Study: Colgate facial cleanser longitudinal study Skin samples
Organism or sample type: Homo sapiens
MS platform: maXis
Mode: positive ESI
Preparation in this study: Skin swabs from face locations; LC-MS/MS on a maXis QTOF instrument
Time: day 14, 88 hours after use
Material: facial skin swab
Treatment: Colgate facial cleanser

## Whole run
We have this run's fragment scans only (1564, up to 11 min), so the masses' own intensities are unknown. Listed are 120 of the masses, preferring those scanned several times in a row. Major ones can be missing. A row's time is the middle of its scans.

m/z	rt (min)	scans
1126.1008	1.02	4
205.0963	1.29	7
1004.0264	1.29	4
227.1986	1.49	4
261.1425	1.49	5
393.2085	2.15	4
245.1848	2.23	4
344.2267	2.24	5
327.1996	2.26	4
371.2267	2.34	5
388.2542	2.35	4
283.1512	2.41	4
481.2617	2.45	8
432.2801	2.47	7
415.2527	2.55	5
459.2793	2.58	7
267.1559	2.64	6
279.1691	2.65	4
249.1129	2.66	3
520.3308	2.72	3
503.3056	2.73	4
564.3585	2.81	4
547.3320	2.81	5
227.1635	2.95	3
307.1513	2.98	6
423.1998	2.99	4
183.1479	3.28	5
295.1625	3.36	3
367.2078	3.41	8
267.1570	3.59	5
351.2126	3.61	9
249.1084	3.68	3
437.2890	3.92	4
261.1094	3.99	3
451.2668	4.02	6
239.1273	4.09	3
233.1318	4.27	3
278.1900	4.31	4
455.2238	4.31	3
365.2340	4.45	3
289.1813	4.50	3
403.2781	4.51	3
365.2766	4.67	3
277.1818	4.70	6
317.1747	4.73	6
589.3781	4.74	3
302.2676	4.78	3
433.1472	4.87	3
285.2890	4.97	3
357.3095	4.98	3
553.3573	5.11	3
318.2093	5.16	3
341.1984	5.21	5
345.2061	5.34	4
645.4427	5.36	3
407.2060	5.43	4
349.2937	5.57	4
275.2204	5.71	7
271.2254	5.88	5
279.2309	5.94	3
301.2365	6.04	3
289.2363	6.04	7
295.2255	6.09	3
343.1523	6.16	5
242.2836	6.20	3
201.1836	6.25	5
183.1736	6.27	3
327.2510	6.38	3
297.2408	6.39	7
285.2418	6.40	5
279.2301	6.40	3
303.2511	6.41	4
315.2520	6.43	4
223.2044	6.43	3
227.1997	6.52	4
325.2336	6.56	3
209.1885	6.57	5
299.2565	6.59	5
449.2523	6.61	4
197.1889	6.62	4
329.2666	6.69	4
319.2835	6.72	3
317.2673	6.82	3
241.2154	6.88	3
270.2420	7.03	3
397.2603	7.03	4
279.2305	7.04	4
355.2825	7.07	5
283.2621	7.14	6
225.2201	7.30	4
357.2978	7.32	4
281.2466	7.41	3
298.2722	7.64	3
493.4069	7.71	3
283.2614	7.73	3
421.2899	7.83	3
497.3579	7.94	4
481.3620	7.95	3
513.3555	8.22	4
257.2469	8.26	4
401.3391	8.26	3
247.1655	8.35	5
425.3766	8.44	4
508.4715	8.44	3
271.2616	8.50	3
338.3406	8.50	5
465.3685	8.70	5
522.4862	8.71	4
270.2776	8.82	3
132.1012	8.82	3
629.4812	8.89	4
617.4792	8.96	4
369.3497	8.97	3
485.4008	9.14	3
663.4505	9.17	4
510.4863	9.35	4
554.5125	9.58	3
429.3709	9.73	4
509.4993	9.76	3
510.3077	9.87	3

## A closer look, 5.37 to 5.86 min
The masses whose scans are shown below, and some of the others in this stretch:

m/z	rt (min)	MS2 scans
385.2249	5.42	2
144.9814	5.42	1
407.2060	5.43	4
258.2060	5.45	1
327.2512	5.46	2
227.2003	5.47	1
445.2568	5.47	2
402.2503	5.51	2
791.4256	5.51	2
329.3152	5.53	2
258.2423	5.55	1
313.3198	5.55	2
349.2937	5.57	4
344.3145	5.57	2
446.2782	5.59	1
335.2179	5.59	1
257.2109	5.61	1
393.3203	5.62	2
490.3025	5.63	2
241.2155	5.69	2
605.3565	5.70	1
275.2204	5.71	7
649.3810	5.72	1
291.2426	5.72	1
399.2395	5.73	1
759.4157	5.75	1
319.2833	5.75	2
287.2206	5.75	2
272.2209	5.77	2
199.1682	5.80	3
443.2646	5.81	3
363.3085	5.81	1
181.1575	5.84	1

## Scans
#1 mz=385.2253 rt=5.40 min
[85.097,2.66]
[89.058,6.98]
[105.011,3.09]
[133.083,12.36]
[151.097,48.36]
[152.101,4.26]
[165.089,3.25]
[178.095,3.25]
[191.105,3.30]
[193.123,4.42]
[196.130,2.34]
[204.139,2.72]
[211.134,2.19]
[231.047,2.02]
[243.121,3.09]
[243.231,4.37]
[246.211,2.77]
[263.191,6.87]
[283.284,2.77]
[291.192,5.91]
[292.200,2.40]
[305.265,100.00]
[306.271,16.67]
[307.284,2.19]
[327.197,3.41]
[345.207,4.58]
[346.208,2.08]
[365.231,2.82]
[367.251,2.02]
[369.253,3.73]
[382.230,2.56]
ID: Ion formula probably C17H37O7S+. A better scan would help confirm this. Some main peaks are unassigned, so the spectrum may be mixed.

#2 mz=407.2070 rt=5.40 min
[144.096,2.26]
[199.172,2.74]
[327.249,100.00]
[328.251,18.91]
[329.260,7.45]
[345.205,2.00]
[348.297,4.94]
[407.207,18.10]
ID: C17H36NaO7S+; most likely C17H36O7S as [M+Na]+. No structure assigned.
Chance of each structure for C17H36O7S [M+Na]+:
  2-[2-(2-undecoxyethoxy)ethoxy]ethyl hydrogen sulfate, CCCCCCCCCCCOCCOCCOCCOS(=O)(=O)O: 0.46
  not listed: 0.54
Annotated peaks:
  327.249 C17H36NaO4+ (loss of SO3)
  407.207 C17H36NaO7S+ (precursor)

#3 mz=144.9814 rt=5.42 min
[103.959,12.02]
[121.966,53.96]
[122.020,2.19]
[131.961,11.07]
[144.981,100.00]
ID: Likely inorganic or metal-containing ion.

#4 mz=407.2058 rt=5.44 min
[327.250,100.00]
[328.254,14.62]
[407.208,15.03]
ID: C17H36NaO7S+; most likely C17H36O7S as [M+Na]+. No structure assigned. Class: Organic sulfuric acids and derivatives.
Chance of each structure for C17H36O7S [M+Na]+:
  2-[2-(2-undecoxyethoxy)ethoxy]ethyl hydrogen sulfate, CCCCCCCCCCCOCCOCCOCCOS(=O)(=O)O: 0.46
  not listed: 0.54
Annotated peaks:
  327.250 C17H36NaO4+ (loss of SO3)
  407.208 C17H36NaO7S+ (precursor)

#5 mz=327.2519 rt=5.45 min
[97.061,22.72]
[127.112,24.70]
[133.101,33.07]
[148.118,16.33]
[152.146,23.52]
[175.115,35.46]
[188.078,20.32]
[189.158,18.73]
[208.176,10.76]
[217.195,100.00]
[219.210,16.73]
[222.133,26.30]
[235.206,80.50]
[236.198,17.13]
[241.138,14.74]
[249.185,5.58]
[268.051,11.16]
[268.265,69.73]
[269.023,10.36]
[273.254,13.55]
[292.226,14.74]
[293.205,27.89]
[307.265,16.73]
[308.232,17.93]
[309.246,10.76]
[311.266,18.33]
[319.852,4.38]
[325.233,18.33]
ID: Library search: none. No confident formula. Fragments with one fitting formula: 127.112 C8H15O+.

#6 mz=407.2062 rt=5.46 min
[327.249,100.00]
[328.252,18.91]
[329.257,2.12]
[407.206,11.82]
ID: C17H36NaO7S+; most likely C17H36O7S as [M+Na]+. No structure assigned. Class: Organic sulfuric acids and derivatives.
Chance of each structure for C17H36O7S [M+Na]+:
  2-[2-(2-undecoxyethoxy)ethoxy]ethyl hydrogen sulfate, CCCCCCCCCCCOCCOCCOCCOS(=O)(=O)O: 0.46
  not listed: 0.54
Annotated peaks:
  327.249 C17H36NaO4+ (loss of SO3)
  407.206 C17H36NaO7S+ (precursor)

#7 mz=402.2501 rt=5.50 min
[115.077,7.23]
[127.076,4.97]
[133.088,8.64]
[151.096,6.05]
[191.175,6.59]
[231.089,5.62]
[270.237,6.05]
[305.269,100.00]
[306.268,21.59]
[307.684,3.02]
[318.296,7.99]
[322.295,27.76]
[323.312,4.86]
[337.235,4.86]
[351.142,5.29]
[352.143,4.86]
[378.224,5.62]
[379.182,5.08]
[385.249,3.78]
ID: Elutes with scan 2, and the two masses fit one molecule, C17H36O7S, as [M+Na]+ there and [M+NH4]+ here. The ion is then C17H40NO7S+.
Annotated peaks:
  127.076 C7H11O2+
  151.096 C6H15O4+
  305.269 C17H37O4+ (loss of H3NO3S)

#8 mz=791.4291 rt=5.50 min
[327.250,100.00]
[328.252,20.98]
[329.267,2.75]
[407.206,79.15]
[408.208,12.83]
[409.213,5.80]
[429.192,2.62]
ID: Elutes with scan 2, and together they fit one molecule, C17H36O7S, as [M+Na]+ there and [2M+Na]+ here. So this ion is probably C34H72NaO14S2+.
Annotated peaks:
  327.250 C17H36NaO4+

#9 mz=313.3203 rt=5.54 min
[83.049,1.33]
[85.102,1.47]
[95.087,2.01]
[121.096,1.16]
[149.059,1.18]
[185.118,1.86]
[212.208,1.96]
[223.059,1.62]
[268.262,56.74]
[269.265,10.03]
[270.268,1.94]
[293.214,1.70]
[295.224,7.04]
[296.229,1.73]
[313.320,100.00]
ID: C19H41N2O+; most likely C19H40N2O as [M+H]+. No structure assigned. A better scan would help confirm this.
Chance of each structure for C19H40N2O [M+H]+:
  N-[3-(dimethylamino)propyl]tetradecanamide, CCCCCCCCCCCCCC(=O)NCCCN(C)C: 0.11
  not listed: 0.89
Annotated peaks:
  268.262 C17H34NO+ (loss of C2H7N)
  313.320 C19H41N2O+ (precursor)

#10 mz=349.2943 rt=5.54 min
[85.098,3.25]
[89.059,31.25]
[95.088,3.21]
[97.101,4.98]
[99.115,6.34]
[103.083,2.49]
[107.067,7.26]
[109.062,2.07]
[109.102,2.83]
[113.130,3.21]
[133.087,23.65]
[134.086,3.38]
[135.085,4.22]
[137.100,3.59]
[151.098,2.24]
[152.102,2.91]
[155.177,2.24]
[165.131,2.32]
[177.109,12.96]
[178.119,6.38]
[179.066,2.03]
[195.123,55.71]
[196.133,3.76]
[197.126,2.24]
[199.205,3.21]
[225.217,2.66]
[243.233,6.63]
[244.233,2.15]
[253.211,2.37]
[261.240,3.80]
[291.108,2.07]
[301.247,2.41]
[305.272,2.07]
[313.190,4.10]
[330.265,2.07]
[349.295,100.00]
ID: C19H41O5+; most likely C19H40O5 as [M+H]+. No structure assigned. A better scan would help confirm this.
Chance of each structure for C19H40O5 [M+H]+:
  2-[2-[2-(2-undecoxyethoxy)ethoxy]ethoxy]ethanol, CCCCCCCCCCCOCCOCCOCCOCCO: 0.31
  2-[2-[2-[2-(2-methyldecoxy)ethoxy]ethoxy]ethoxy]ethanol, CCCCCCCCC(C)COCCOCCOCCOCCO: 0.03
  not listed: 0.66
Annotated peaks:
  97.101 C7H13+
  109.102 C8H13+
  195.123 C8H19O5+
  199.205 C13H27O+
  243.233 C15H31O2+
  349.295 C19H41O5+ (precursor)

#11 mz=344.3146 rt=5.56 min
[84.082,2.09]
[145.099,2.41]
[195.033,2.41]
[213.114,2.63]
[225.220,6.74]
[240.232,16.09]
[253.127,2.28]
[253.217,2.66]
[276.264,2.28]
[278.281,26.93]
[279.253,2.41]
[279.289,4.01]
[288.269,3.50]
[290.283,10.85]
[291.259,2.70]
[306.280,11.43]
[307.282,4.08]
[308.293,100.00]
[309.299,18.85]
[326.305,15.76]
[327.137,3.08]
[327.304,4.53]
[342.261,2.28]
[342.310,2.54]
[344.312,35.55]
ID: Ion formula C20H42NO3+; adduct and structure open.
Annotated peaks:
  225.220 C15H29O+
  240.232 C15H30NO+
  278.281 C19H36N+
  290.283 C20H36N+ (loss of 3 H2O)
  308.293 C20H38NO+ (loss of 2 H2O)
  326.305 C20H40NO2+ (loss of H2O)
  344.312 C20H42NO3+ (precursor)

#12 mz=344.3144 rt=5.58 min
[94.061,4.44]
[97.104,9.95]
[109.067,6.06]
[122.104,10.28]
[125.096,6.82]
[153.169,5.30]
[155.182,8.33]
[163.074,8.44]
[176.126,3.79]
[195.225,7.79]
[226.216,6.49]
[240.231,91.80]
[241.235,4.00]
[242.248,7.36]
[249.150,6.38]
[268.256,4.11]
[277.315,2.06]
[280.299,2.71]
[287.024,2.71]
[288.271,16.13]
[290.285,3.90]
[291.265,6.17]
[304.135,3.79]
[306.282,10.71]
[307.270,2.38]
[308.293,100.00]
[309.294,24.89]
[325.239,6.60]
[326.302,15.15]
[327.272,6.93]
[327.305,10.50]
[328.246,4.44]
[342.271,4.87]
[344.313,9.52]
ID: Ion formula C20H42NO3+; adduct and structure open.
Annotated peaks:
  125.096 C8H13O+
  226.216 C14H28NO+
  240.231 C15H30NO+
  242.248 C15H32NO+
  308.293 C20H38NO+ (loss of 2 H2O)
  344.313 C20H42NO3+ (precursor)

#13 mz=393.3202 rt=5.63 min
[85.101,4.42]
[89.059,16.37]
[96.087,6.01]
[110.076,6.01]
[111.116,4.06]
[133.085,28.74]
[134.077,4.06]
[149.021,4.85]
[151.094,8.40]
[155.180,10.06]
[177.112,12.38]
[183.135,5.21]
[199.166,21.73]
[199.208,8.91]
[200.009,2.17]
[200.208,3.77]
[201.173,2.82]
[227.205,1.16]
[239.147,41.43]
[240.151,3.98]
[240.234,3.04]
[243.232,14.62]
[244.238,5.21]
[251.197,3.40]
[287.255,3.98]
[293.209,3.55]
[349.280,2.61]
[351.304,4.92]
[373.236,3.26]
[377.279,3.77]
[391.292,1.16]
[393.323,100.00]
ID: C21H45O6+; most likely C21H44O6 as [M+H]+. No structure assigned.
Chance of each structure for C21H44O6 [M+H]+:
  2-[2-[2-[2-(2-undecoxyethoxy)ethoxy]ethoxy]ethoxy]ethanol, CCCCCCCCCCCOCCOCCOCCOCCOCCO: 0.36
  CCCCCCCC(C)CCOCCOCCOCCOCCOCCO: 0.03
  not listed: 0.61
Annotated peaks:
  85.101 C6H13+
  111.116 C8H15+
  155.180 C11H23+
  239.147 C10H23O6+
  243.232 C15H31O2+
  393.323 C21H45O6+ (precursor)

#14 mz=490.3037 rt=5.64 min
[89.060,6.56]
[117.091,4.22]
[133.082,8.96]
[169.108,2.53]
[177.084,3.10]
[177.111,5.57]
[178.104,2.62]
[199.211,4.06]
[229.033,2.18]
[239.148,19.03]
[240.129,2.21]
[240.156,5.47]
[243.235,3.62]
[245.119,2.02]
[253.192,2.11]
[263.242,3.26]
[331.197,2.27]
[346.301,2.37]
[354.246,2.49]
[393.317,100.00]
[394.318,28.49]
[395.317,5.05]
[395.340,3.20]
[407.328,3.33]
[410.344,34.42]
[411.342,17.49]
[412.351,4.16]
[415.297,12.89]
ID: Ion formula C21H48NO9S+; adduct and structure open.
Annotated peaks:
  89.060 C4H9O2+
  117.091 C6H13O2+
  177.111 C8H17O4+
  239.148 C10H23O6+
  393.317 C21H45O6+ (loss of H3NO3S)
  394.318 C20H44NO6+ (loss of CH4O3S)

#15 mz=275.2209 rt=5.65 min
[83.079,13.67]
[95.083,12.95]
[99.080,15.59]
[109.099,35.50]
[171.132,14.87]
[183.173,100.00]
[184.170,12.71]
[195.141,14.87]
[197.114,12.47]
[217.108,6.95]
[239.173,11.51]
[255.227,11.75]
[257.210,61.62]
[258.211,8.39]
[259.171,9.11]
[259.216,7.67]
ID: Lipid MG 12:0 (C15H30O4, [M+H]+); chains and positions are not fixed.
Annotated peaks:
  99.080 C6H11O+
  183.173 C12H23O+ (loss of C3H8O3)
  257.210 C15H29O3+ (loss of H2O)

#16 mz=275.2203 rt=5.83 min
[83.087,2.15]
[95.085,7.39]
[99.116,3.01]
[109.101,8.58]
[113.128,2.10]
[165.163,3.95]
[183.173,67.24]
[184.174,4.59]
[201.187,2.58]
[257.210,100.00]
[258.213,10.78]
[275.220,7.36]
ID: Lipid MG 12:0 (C15H30O4, [M+H]+); chains and positions are not fixed.
Annotated peaks:
  95.085 C7H11+
  109.101 C8H13+
  183.173 C12H23O+ (loss of C3H8O3)
  257.210 C15H29O3+ (loss of H2O)
  275.220 C15H31O4+ (precursor)

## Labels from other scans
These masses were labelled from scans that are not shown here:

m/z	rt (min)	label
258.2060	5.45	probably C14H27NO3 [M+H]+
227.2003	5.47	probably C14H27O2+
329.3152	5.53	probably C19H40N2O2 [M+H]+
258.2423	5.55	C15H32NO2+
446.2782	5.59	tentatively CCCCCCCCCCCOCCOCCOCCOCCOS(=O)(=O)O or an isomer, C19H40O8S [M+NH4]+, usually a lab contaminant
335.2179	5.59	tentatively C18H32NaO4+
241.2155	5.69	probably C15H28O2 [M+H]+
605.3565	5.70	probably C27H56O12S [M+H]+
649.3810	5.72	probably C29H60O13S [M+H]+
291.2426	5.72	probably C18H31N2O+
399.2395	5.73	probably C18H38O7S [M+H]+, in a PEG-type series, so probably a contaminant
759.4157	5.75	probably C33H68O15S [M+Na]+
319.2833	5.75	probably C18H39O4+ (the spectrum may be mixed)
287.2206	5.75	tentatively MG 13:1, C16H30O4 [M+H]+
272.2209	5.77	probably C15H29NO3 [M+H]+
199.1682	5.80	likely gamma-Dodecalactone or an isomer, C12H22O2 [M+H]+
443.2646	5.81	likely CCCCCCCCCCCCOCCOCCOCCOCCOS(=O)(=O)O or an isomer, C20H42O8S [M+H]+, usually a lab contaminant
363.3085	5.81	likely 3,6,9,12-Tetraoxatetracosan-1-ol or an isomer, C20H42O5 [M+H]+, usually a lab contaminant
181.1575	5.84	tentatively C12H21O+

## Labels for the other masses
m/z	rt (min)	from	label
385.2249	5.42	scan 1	tentatively C17H37O7S+ (the spectrum may be mixed), in a PEG-type series, so probably a contaminant
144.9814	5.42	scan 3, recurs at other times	probably an inorganic or metal-containing ion (perhaps background, or a peak's tail)
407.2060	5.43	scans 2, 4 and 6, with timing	probably [M+Na]+ of the molecule that gives 402.2503 (C17H36O7S), in a PEG-type series, so probably a contaminant
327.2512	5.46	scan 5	unknown
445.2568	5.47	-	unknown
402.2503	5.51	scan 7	probably C17H36O7S [M+NH4]+, in a PEG-type series, so probably a contaminant
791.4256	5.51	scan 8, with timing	probably [2M+Na]+ of the molecule that gives 402.2503 (C17H36O7S), in a PEG-type series, so probably a contaminant
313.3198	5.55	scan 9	probably C19H40N2O [M+H]+
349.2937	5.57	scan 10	probably C19H40O5 [M+H]+
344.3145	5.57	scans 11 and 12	C20H42NO3+
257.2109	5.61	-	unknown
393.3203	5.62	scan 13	probably C21H44O6 [M+H]+
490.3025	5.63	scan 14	C21H48NO9S+, in a PEG-type series, so probably a contaminant
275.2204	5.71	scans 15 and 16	MG 12:0, C15H30O4 [M+H]+

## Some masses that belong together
- At 5.51 min, 3 masses probably come from one molecule, C17H36O7S, in a PEG-type series, so probably a contaminant: 402.2503 [M+NH4]+, 407.2060 [M+Na]+ and 791.4256 [2M+Na]+.